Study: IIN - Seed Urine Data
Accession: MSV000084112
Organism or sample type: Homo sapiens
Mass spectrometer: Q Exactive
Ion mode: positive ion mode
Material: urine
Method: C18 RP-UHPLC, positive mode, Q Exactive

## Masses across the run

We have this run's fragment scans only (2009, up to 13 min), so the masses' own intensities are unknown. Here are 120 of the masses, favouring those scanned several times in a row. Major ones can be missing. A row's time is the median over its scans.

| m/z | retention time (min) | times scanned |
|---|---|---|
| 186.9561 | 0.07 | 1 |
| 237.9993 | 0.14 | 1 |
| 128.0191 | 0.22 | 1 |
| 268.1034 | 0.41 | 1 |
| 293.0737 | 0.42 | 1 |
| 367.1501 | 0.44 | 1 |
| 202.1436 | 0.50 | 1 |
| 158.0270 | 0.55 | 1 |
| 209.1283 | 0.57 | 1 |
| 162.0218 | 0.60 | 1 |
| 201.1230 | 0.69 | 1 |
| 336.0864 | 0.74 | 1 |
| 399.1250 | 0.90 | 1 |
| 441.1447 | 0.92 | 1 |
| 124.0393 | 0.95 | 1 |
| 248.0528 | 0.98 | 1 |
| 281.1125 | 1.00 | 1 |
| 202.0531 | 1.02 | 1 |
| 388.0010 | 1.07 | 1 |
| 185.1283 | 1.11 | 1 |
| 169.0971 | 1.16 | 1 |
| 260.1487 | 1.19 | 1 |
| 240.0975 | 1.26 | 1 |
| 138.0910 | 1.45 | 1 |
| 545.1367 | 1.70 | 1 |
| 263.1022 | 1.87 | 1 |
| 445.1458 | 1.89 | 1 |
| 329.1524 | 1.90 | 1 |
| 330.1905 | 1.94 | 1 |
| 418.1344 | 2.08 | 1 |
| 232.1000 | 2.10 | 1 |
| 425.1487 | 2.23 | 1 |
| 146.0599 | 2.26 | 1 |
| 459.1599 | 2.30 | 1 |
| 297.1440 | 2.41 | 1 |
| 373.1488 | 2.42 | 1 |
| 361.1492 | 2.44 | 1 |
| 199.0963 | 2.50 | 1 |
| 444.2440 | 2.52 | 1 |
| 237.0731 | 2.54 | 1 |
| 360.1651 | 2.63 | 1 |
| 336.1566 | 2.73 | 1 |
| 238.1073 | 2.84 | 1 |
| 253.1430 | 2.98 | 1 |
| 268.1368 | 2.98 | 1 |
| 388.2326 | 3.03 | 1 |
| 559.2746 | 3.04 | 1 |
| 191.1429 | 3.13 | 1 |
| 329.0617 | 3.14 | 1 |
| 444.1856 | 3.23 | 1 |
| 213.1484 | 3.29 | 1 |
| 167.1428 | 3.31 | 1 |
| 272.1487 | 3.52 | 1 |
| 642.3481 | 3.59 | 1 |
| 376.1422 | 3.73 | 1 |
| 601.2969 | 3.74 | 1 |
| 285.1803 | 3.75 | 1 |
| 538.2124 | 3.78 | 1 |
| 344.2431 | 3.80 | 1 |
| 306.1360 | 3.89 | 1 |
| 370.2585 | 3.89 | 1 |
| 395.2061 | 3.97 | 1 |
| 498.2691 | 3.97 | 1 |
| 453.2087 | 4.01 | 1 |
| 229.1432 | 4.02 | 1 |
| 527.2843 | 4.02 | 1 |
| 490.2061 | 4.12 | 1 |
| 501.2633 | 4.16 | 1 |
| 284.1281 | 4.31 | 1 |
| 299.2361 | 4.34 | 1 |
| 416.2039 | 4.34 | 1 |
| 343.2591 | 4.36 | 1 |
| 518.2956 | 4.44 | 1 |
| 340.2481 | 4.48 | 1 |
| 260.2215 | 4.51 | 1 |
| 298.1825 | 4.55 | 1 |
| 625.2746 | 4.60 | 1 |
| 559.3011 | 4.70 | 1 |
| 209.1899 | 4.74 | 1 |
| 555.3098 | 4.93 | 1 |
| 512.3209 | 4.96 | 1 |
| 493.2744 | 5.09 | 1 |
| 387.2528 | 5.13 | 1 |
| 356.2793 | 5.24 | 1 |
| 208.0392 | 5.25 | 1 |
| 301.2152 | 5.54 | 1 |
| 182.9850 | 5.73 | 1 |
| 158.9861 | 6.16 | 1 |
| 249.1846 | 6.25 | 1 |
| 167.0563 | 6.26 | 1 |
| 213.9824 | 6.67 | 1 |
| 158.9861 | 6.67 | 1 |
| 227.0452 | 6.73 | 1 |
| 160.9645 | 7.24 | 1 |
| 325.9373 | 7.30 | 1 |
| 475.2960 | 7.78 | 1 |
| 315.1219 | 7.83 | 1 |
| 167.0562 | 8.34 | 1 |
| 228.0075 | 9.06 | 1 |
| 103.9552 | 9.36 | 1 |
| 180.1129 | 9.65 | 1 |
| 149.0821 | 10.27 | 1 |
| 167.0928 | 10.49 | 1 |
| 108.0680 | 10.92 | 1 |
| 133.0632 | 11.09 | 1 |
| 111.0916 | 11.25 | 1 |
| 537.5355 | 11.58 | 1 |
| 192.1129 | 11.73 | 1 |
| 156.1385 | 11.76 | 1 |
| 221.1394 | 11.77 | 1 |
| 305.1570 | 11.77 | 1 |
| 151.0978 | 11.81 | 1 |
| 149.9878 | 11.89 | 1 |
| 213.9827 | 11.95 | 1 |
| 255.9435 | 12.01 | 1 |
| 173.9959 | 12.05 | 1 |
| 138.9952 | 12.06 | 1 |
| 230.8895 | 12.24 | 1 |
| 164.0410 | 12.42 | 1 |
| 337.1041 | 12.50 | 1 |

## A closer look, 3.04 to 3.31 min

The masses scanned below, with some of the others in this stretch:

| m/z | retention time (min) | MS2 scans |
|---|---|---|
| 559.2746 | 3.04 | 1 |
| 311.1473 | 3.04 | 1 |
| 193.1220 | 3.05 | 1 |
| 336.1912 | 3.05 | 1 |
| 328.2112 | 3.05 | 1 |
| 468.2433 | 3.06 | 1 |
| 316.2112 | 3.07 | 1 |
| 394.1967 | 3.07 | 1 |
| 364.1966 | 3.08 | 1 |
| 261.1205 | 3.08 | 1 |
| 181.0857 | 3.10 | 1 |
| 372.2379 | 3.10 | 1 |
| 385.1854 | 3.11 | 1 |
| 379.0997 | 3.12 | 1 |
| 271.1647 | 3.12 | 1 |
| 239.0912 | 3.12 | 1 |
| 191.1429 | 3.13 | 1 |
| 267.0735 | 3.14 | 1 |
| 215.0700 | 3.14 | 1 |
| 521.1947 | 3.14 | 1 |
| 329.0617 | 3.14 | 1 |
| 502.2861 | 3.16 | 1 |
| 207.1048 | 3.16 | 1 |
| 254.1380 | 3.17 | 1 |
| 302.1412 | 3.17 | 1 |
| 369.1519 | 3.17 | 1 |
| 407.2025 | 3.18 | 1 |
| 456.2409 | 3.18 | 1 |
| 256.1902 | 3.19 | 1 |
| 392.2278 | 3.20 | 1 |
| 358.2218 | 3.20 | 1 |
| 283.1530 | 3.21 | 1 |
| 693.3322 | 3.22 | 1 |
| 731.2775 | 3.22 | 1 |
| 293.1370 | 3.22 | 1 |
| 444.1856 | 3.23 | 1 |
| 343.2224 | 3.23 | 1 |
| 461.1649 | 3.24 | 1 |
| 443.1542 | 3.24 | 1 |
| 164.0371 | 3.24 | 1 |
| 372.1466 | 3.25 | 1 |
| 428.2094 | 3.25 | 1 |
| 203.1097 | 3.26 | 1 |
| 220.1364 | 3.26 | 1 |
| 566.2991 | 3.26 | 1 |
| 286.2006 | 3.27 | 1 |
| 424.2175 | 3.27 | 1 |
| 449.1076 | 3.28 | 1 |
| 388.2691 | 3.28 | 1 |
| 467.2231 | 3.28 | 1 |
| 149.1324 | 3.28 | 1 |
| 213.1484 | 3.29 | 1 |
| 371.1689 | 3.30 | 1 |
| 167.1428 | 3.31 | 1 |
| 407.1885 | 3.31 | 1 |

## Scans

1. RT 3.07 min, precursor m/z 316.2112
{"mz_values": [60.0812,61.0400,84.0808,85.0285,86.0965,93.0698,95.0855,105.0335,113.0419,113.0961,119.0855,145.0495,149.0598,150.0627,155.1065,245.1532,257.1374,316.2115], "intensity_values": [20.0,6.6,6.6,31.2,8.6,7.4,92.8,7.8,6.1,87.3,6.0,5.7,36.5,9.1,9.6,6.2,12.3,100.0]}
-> Ion C16H30NO5+, likely [M+H]+ of C16H29NO5; structure open.
Peak formulas, by exact mass: 316.2115: C16H30NO5+ (precursor); 257.1374: C13H21O5+; 245.1532: C16H21O2+; 155.1065: C9H15O2+; 149.0598: C9H9O2+; 145.0495: C6H9O4+; 119.0855: C9H11+; 113.0961: C7H13O+; 105.0335: C7H5O+; 95.0855: C7H11+; 93.0698: C7H9+; 86.0965: C5H12N+; 85.0285: C4H5O2+; 84.0808: C5H10N+; 60.0812: C3H10N+

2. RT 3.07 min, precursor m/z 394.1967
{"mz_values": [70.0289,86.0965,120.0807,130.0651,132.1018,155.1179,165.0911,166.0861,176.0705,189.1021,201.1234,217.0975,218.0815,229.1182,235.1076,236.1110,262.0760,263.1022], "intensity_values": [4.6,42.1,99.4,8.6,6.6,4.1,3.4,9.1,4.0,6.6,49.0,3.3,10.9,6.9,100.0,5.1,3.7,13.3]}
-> [M+H]+ of C19H27N3O6; a weak lead is Leu-Phe-Asp, CC(C)CC(N)C(=O)NC(Cc1ccccc1)C(=O)NC(CC(=O)O)C(=O)O or something close to it.
Peak formulas, by exact mass: 263.1022: C13H15N2O4+; 235.1076: C12H15N2O3+; 229.1182: C10H17N2O4+; 218.0815: C12H12NO3+; 201.1234: C9H17N2O3+; 189.1021: C11H13N2O+; 176.0705: C10H10NO2+; 166.0861: C9H12NO2+; 155.1179: C8H15N2O+; 132.1018: C6H14NO2+; 130.0651: C9H8N+; 120.0807: C8H10N+; 86.0965: C5H12N+; 70.0289: C3H4NO+

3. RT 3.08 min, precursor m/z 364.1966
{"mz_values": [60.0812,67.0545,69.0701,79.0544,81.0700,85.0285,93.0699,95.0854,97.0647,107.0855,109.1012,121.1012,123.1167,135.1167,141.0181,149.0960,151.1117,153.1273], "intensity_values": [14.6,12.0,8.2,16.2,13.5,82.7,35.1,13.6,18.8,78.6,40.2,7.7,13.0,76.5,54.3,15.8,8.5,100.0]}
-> Candidate ion formulas, none certain: C16H30NO8+ 0.86. If C16H30NO8+: fragments: 153.1273 C10H17O+, 151.1117 C10H15O+, 149.0960 C10H13O+, 141.0181 C6H5O4+, 135.1167 C10H15+, 123.1167 C9H15+, 121.1012 C9H13+, 109.1012 C8H13+, 107.0855 C8H11+, 97.0647 C6H9O+, 95.0854 C7H11+, 93.0699 C7H9+, 85.0285 C4H5O2+, 81.0700 C6H9+, 79.0544 C6H7+, 69.0701 C5H9+, 67.0545 C5H7+.

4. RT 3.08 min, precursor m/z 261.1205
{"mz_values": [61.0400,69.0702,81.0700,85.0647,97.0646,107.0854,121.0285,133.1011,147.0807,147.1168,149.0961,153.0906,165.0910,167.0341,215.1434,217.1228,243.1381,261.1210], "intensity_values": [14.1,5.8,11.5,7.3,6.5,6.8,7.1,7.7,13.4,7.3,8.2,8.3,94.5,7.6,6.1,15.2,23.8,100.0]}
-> Ion C12H18N2NaO3+, likely [M+Na]+ of C12H18N2O3; structure open. This ion alone may not settle the call.
Peak formulas, by exact mass: 261.1210: C12H18N2NaO3+ (precursor); 165.0910: C10H13O2+; 153.0906: C9H13O2+; 149.0961: C10H13O+; 147.1168: C11H15+; 147.0807: C10H11O+; 133.1011: C10H13+; 121.0285: C7H5O2+; 107.0854: C8H11+; 97.0646: C6H9O+; 85.0647: C5H9O+; 81.0700: C6H9+; 69.0702: C5H9+

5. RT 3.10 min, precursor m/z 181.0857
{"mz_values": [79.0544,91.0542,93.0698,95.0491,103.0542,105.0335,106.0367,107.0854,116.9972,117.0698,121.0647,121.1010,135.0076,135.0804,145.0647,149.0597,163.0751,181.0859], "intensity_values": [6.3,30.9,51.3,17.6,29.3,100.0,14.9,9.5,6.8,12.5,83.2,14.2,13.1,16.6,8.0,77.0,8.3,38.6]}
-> Ion C10H13O3+, likely [M+H]+ of C10H12O3; structure open.
Peak formulas, by exact mass: 181.0859: C10H13O3+ (precursor); 163.0751: C10H11O2+; 149.0597: C9H9O2+; 145.0647: C10H9O+; 135.0804: C9H11O+; 121.0647: C8H9O+; 117.0698: C9H9+; 107.0854: C8H11+; 105.0335: C7H5O+; 103.0542: C8H7+; 95.0491: C6H7O+; 93.0698: C7H9+; 91.0542: C7H7+; 79.0544: C6H7+

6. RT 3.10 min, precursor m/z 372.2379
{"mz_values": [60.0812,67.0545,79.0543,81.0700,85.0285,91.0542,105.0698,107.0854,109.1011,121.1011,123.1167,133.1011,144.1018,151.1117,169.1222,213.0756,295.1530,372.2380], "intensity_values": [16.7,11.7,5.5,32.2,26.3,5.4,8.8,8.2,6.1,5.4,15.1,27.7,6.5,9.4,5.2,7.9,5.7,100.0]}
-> [M+H]+ of CAR 12:2;O2, C19H33NO6 (rule-based lipid annotation). Only the carbons, unsaturation and extra oxygens of the chain are known.
Peak formulas, by exact mass: 372.2380: C19H34NO6+ (precursor); 295.1530: C16H23O5+; 213.0756: C10H13O5+; 169.1222: C10H17O2+; 151.1117: C10H15O+; 144.1018: C7H14NO2+; 133.1011: C10H13+; 123.1167: C9H15+; 121.1011: C9H13+; 109.1011: C8H13+; 107.0854: C8H11+; 105.0698: C8H9+; 91.0542: C7H7+; 85.0285: C4H5O2+; 81.0700: C6H9+; 79.0543: C6H7+; 67.0545: C5H7+; 60.0812: C3H10N+

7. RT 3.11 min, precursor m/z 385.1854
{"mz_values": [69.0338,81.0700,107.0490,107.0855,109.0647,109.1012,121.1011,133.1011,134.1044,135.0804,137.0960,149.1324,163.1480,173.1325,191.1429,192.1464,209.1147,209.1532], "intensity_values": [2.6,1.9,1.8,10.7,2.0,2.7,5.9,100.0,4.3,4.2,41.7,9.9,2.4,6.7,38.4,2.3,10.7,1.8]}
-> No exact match. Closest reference: a known compound, CC(=O)CCC1=C(C)C(OC2OC(CO)C(O)C(O)C2O)C(O)CC1(C)C ([M+H-H2O]+ 371.2064), shifted by +13.9793 (+O -H2). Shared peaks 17, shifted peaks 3. That gives C19H29O8+. The formula is firmer than the structure.
Peak formulas, by exact mass: 209.1532: C13H21O2+; 191.1429: C13H19O+; 173.1325: C13H17+; 163.1480: C12H19+; 149.1324: C11H17+; 137.0960: C9H13O+; 135.0804: C9H11O+; 133.1011: C10H13+; 121.1011: C9H13+; 109.1012: C8H13+; 109.0647: C7H9O+; 107.0855: C8H11+; 107.0490: C7H7O+; 81.0700: C6H9+

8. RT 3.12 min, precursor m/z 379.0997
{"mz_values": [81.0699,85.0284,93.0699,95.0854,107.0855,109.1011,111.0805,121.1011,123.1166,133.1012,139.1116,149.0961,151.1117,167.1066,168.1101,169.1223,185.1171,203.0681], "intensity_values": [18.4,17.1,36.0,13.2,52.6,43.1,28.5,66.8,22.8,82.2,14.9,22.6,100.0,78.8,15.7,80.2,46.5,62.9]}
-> Best ion formula, uncertain: C16H20NaO9+. This ion alone may not settle the call.
Peak formulas, by exact mass: 203.0681: C10H12NaO3+; 185.1171: C10H17O3+; 169.1223: C10H17O2+; 167.1066: C10H15O2+; 151.1117: C10H15O+; 149.0961: C10H13O+; 139.1116: C9H15O+; 133.1012: C10H13+; 123.1166: C9H15+; 121.1011: C9H13+; 111.0805: C7H11O+; 109.1011: C8H13+; 107.0855: C8H11+; 95.0854: C7H11+; 93.0699: C7H9+; 85.0284: C4H5O2+; 81.0699: C6H9+

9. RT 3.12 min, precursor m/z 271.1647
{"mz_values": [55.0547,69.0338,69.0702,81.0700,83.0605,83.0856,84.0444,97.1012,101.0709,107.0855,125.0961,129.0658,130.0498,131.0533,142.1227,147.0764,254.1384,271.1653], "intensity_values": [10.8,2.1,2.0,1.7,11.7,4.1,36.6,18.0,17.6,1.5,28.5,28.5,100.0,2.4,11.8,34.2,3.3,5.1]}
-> Ion C13H23N2O4+, likely [M+H]+ of C13H22N2O4; structure open. Likely class: Carboxylic acids and derivatives.
Peak formulas, by exact mass: 271.1653: C13H23N2O4+ (precursor); 147.0764: C5H11N2O3+; 142.1227: C8H16NO+; 130.0498: C5H8NO3+; 129.0658: C5H9N2O2+; 125.0961: C8H13O+; 101.0709: C4H9N2O+; 97.1012: C7H13+; 84.0444: C4H6NO+; 83.0856: C6H11+; 83.0605: C4H7N2+; 55.0547: C4H7+

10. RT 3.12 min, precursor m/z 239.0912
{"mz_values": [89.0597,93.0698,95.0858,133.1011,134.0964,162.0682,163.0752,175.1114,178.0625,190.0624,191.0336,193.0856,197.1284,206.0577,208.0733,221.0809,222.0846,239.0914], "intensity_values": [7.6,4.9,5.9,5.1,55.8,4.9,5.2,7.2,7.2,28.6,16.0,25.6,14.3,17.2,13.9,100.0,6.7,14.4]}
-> [M+H]+ of C12H14O5; a weak lead is 3,4,5-Trimethoxycinnamic acid, COc1cc(C=CC(=O)O)cc(OC)c1OC or something close to it.
Chance of each structure for C12H14O5 [M+H]+: 3,4,5-Trimethoxycinnamic acid, COc1cc(C=CC(=O)O)cc(OC)c1OC (0.17); (5,6,7-trimethoxy-1-benzofuran-2-yl)methanol, COc1cc2cc(CO)oc2c(OC)c1OC (0.12); other (0.71)
Peak formulas, by exact mass: 239.0914: C12H15O5+ (precursor); 221.0809: C12H13O4+; 208.0733: C11H12O4+•; 206.0577: C11H10O4+•; 193.0856: C11H13O3+; 191.0336: C10H7O4+; 190.0624: C11H10O3+•; 163.0752: C10H11O2+; 133.1011: C10H13+; 95.0858: C7H11+; 93.0698: C7H9+; 89.0597: C4H9O2+

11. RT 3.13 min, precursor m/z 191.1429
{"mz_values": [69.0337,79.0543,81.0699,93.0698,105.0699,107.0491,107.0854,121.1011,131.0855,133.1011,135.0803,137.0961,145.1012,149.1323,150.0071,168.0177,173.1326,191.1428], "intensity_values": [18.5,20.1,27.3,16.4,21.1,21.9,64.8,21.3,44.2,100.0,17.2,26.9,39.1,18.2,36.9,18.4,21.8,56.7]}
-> Ion formula C13H19O+; adduct and structure open.
Peak formulas, by exact mass: 191.1428: C13H19O+ (precursor); 173.1326: C13H17+; 149.1323: C11H17+; 145.1012: C11H13+; 137.0961: C9H13O+; 135.0803: C9H11O+; 133.1011: C10H13+; 131.0855: C10H11+; 121.1011: C9H13+; 107.0854: C8H11+; 107.0491: C7H7O+; 105.0699: C8H9+; 93.0698: C7H9+; 81.0699: C6H9+; 79.0543: C6H7+; 69.0337: C4H5O+

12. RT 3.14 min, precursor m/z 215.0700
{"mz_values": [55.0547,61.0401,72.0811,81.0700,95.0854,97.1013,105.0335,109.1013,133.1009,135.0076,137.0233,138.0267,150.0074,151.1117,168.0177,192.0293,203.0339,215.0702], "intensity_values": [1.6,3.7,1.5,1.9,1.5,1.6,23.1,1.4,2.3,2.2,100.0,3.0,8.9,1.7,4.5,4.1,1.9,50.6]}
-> [M+H]+ of C13H10O3; a weak lead is 2,4-Dihydroxybenzophenone, O=C(c1ccccc1)c1ccc(O)cc1O or something close to it. Likely class: Benzene and substituted derivatives.
Chance of each structure for C13H10O3 [M+H]+: 2,4-Dihydroxybenzophenone, O=C(c1ccccc1)c1ccc(O)cc1O (0.43); other (0.57)
Peak formulas, by exact mass: 215.0702: C13H11O3+ (precursor); 137.0233: C7H5O3+; 105.0335: C7H5O+

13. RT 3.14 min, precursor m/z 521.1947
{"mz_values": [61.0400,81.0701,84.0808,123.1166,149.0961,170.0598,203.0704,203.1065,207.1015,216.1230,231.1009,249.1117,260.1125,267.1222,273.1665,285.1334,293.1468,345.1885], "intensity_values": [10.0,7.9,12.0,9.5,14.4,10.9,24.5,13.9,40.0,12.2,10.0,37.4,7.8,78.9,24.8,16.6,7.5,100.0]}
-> Candidate ion formulas, none certain: C25H33N2O8S+ 0.34. Low-mass fragments fit 149.0961 C10H13O+, 123.1166 C9H15+, 84.0808 C5H10N+, 81.0701 C6H9+.

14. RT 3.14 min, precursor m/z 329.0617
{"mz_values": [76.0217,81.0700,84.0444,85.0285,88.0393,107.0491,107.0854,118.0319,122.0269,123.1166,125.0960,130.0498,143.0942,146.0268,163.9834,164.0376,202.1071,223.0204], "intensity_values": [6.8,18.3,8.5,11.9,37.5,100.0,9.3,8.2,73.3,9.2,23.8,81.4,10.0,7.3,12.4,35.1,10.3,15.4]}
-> Ion C13H17N2O4S2+, likely [M+H]+ of C13H16N2O4S2; structure open. Likely class: Carboxylic acids and derivatives.
Peak formulas, by exact mass: 223.0204: C6H11N2O3S2+; 164.0376: C5H10NO3S+; 163.9834: C4H6NO2S2+; 146.0268: C5H8NO2S+; 130.0498: C5H8NO3+; 125.0960: C8H13O+; 123.1166: C9H15+; 122.0269: C3H8NO2S+; 118.0319: C4H8NOS+; 107.0854: C8H11+; 107.0491: C7H7O+; 88.0393: C3H6NO2+; 85.0285: C4H5O2+; 84.0444: C4H6NO+; 81.0700: C6H9+; 76.0217: C2H6NS+

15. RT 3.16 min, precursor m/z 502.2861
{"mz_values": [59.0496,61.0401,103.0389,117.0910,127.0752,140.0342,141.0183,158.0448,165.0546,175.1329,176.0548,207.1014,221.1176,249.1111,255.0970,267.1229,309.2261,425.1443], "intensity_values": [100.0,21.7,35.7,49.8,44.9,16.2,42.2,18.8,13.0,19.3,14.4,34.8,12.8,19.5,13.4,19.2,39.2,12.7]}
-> Ion C21H44NO12+, likely [M+NH4]+ of C21H40O12; structure open. Likely class: Organooxygen compounds. A better scan would help confirm this.
Peak formulas, by exact mass: 309.2261: C15H33O6+; 267.1229: C14H19O5+; 249.1111: C14H17O4+; 221.1176: C13H17O3+; 207.1014: C12H15O3+; 176.0548: C6H10NO5+; 175.1329: C9H19O3+; 165.0546: C9H9O3+; 158.0448: C6H8NO4+; 141.0183: C6H5O4+; 127.0752: C7H11O2+; 117.0910: C6H13O2+; 103.0389: C4H7O3+; 59.0496: C3H7O+

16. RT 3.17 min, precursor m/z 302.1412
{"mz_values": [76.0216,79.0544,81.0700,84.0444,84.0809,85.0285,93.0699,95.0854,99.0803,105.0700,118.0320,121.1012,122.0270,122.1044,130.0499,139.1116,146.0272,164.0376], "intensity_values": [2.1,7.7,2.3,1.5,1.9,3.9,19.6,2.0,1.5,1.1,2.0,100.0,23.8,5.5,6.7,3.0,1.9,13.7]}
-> Ion C14H24NO4S+, likely [M+H]+ of C14H23NO4S; structure open.
Peak formulas, by exact mass: 164.0376: C5H10NO3S+; 130.0499: C5H8NO3+; 122.0270: C3H8NO2S+; 121.1012: C9H13+; 93.0699: C7H9+; 79.0544: C6H7+

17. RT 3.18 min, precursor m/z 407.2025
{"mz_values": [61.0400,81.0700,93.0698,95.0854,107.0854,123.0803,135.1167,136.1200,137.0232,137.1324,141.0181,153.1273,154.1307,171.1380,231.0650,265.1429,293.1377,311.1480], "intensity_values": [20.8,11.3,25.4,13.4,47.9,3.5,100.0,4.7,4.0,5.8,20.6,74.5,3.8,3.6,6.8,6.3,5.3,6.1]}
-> Candidate ion formulas, none certain: C17H31N2O9+ 0.26. Low-mass fragments fit 153.1273 C10H17O+, 137.1324 C10H17+, 135.1167 C10H15+, 107.0854 C8H11+, 95.0854 C7H11+, 93.0698 C7H9+, 81.0700 C6H9+.

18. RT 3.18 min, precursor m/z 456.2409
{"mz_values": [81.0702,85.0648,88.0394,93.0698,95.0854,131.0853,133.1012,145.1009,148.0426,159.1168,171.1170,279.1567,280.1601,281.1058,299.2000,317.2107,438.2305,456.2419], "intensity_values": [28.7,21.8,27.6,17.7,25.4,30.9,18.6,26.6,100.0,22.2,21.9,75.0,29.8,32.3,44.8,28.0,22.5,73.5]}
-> Ion formula C23H38NO6S+; adduct and structure open.
Peak formulas, by exact mass: 456.2419: C23H38NO6S+ (precursor); 438.2305: C23H36NO5S+; 317.2107: C20H29O3+; 299.2000: C20H27O2+; 281.1058: C11H21O6S+; 171.1170: C13H15+; 159.1168: C12H15+; 148.0426: C5H10NO2S+; 145.1009: C11H13+; 133.1012: C10H13+; 131.0853: C10H11+; 95.0854: C7H11+; 93.0698: C7H9+; 88.0394: C3H6NO2+; 85.0648: C5H9O+; 81.0702: C6H9+

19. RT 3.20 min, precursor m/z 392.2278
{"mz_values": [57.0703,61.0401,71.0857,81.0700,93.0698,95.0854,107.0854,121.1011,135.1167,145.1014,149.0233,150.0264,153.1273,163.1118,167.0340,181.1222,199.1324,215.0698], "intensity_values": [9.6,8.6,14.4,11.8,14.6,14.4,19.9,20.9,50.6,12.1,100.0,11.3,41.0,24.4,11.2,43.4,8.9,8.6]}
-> Ion C18H34NO8+, likely [M+NH4]+ of C18H30O8; structure open.
Peak formulas, by exact mass: 215.0698: C13H11O3+; 199.1324: C11H19O3+; 181.1222: C11H17O2+; 167.0340: C8H7O4+; 163.1118: C11H15O+; 153.1273: C10H17O+; 149.0233: C8H5O3+; 145.1014: C11H13+; 135.1167: C10H15+; 121.1011: C9H13+; 107.0854: C8H11+; 95.0854: C7H11+; 93.0698: C7H9+; 81.0700: C6H9+; 71.0857: C5H11+; 57.0703: C4H9+

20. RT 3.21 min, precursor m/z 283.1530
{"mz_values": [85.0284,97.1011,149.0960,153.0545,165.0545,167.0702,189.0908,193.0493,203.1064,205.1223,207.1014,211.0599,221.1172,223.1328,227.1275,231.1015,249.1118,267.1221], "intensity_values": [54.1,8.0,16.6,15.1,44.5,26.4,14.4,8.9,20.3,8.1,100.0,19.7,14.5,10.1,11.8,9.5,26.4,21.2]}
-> Ion C15H23O5+, likely [M+H]+ of C15H22O5; structure open.
Peak formulas, by exact mass: 267.1221: C14H19O5+; 249.1118: C14H17O4+; 231.1015: C14H15O3+; 227.1275: C12H19O4+; 223.1328: C13H19O3+; 221.1172: C13H17O3+; 211.0599: C10H11O5+; 207.1014: C12H15O3+; 205.1223: C13H17O2+; 203.1064: C13H15O2+; 189.0908: C12H13O2+; 167.0702: C9H11O3+; 165.0545: C9H9O3+; 153.0545: C8H9O3+; 149.0960: C10H13O+; 97.1011: C7H13+; 85.0284: C4H5O2+

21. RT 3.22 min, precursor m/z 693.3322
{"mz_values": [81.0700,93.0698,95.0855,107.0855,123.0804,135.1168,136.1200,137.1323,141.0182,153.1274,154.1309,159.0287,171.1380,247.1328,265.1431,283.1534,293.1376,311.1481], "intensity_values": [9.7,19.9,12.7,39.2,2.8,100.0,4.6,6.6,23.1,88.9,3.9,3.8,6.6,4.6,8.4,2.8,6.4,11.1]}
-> Best ion formula, uncertain: C32H53O16+.
Peak formulas, by exact mass: 311.1481: C16H23O6+; 293.1376: C16H21O5+; 265.1431: C15H21O4+; 247.1328: C15H19O3+; 171.1380: C10H19O2+; 153.1274: C10H17O+; 141.0182: C6H5O4+; 137.1323: C10H17+; 135.1168: C10H15+; 107.0855: C8H11+; 95.0855: C7H11+; 93.0698: C7H9+; 81.0700: C6H9+

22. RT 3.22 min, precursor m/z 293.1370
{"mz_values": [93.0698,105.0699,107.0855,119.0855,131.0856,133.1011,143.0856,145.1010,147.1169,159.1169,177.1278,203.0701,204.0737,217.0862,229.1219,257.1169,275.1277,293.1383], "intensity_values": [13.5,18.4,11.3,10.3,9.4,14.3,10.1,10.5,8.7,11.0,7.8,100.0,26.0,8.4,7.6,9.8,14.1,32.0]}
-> Best ion formula, uncertain: C16H21O5+. A better scan would help confirm this.
Peak formulas, by exact mass: 293.1383: C16H21O5+ (precursor); 275.1277: C16H19O4+; 257.1169: C16H17O3+; 229.1219: C15H17O2+; 217.0862: C13H13O3+; 203.0701: C12H11O3+; 177.1278: C12H17O+; 159.1169: C12H15+; 147.1169: C11H15+; 145.1010: C11H13+; 143.0856: C11H11+; 133.1011: C10H13+; 131.0856: C10H11+; 119.0855: C9H11+; 107.0855: C8H11+; 105.0699: C8H9+; 93.0698: C7H9+

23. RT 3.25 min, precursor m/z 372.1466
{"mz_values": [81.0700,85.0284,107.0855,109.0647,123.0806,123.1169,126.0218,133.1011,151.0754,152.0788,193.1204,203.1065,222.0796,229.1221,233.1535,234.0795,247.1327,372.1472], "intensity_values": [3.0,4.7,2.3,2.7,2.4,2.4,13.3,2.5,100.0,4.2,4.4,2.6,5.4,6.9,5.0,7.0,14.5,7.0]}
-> Ion C17H26NO6S+, likely [M+H]+ of C17H25NO6S; structure open.
Chance of each structure for C17H25NO6S [M+H]+: Cc1c(O)cc2c(c1C)OC(C)(CCC(=O)NCCS(=O)(=O)O)CC2 (in silico) (0.20); other (0.80)
Peak formulas, by exact mass: 372.1472: C17H26NO6S+ (precursor); 247.1327: C15H19O3+; 234.0795: C9H16NO4S+; 233.1535: C15H21O2+; 229.1221: C15H17O2+; 222.0796: C8H16NO4S+; 151.0754: C9H11O2+; 126.0218: C2H8NO3S+; 85.0284: C4H5O2+

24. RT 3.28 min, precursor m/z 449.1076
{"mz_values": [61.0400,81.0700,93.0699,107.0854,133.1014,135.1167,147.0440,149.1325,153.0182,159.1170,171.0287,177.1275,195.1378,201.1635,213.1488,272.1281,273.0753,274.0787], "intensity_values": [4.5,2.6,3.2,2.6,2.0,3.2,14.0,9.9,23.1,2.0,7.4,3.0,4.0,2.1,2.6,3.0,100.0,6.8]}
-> Ion formula C21H21O11+; adduct and structure open. Likely class: Flavonoids.
Peak formulas, by exact mass: 273.0753: C15H13O5+; 171.0287: C7H7O5+; 153.0182: C7H5O4+; 147.0440: C9H7O2+

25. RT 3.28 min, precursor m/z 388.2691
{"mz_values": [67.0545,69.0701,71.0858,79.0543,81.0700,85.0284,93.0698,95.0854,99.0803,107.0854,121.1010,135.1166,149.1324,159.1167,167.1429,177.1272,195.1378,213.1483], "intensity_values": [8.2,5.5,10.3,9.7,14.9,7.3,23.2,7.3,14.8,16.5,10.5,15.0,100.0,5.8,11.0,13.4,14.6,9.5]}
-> Ion formula C20H38NO6+; adduct and structure open.
Peak formulas, by exact mass: 213.1483: C12H21O3+; 195.1378: C12H19O2+; 177.1272: C12H17O+; 167.1429: C11H19O+; 159.1167: C12H15+; 149.1324: C11H17+; 135.1166: C10H15+; 121.1010: C9H13+; 107.0854: C8H11+; 99.0803: C6H11O+; 95.0854: C7H11+; 93.0698: C7H9+; 85.0284: C4H5O2+; 81.0700: C6H9+; 79.0543: C6H7+; 71.0858: C5H11+; 69.0701: C5H9+; 67.0545: C5H7+

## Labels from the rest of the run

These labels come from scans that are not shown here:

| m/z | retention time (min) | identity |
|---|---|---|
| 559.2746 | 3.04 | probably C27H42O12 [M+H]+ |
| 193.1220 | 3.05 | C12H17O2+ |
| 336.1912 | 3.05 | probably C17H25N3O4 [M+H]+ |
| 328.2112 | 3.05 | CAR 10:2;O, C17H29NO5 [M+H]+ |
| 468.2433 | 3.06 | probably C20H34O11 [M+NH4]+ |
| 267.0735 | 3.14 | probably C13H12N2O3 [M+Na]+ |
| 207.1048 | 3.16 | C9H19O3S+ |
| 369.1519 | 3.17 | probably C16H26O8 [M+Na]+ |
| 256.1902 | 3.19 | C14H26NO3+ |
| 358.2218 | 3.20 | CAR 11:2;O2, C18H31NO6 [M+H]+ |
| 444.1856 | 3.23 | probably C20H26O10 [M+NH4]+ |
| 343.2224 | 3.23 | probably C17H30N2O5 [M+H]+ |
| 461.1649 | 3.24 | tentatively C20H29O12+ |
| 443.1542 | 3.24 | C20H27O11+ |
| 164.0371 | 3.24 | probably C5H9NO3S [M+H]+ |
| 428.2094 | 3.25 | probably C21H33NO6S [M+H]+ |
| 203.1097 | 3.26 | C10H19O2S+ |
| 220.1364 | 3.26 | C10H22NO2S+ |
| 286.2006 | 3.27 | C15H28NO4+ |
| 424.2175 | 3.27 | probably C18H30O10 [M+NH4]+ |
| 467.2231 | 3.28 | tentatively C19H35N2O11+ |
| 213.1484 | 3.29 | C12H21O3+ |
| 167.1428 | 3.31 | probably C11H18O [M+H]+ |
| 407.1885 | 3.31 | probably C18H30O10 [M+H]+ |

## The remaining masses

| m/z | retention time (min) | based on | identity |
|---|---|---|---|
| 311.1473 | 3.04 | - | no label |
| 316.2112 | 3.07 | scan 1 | probably C16H29NO5 [M+H]+ |
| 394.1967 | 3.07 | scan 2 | tentatively Leu-Phe-Asp or an isomer, C19H27N3O6 [M+H]+ |
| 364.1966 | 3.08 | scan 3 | no label |
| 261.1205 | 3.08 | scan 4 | probably C12H18N2O3 [M+Na]+ |
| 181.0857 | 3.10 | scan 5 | probably C10H12O3 [M+H]+ |
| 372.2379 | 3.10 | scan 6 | CAR 12:2;O2, C19H33NO6 [M+H]+ |
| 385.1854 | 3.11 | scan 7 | C19H29O8+ |
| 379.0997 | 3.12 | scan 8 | tentatively C16H20NaO9+ |
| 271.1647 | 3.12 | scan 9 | probably C13H22N2O4 [M+H]+ |
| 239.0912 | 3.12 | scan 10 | tentatively 3,4,5-Trimethoxycinnamic acid or an isomer, C12H14O5 [M+H]+ |
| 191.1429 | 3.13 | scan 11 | C13H19O+ |
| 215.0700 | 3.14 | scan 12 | tentatively 2,4-Dihydroxybenzophenone or an isomer, C13H10O3 [M+H]+, usually a lab contaminant |
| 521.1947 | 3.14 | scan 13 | no label |
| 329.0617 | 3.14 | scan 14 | probably C13H16N2O4S2 [M+H]+ |
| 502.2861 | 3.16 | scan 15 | probably C21H40O12 [M+NH4]+ |
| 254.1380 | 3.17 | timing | probably [M+H-NH3]+ of the molecule that gives 271.1647 (C13H22N2O4) |
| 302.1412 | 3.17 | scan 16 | probably C14H23NO4S [M+H]+ |
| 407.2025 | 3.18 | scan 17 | no label |
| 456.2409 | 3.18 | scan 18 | C23H38NO6S+ |
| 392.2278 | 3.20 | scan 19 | probably C18H30O8 [M+NH4]+ |
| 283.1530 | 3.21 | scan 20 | probably C15H22O5 [M+H]+ |
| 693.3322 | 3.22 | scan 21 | tentatively C32H53O16+ |
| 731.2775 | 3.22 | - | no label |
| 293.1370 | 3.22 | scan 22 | tentatively C16H21O5+ |
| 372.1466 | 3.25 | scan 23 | probably C17H25NO6S [M+H]+ |
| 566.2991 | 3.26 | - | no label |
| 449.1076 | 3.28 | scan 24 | C21H21O11+ |
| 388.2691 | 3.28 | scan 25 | C20H38NO6+ |
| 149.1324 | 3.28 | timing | probably [M+H-H2O]+ of the molecule that gives 167.1428 (C11H18O) |
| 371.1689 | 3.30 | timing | probably [M+H-2H2O]+ of the molecule that gives 424.2175 (C18H30O10) |

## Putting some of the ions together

- At 3.12 min, 2 masses probably come from one molecule, C13H22N2O4: 271.1647 [M+H]+ and 254.1380 [M+H-NH3]+.
- At 3.27 min, 2 masses probably come from one molecule, C18H30O10: 424.2175 [M+NH4]+ and 371.1689 [M+H-2H2O]+.
- At 3.31 min, 2 masses probably come from one molecule, C11H18O: 167.1428 [M+H]+ and 149.1324 [M+H-H2O]+.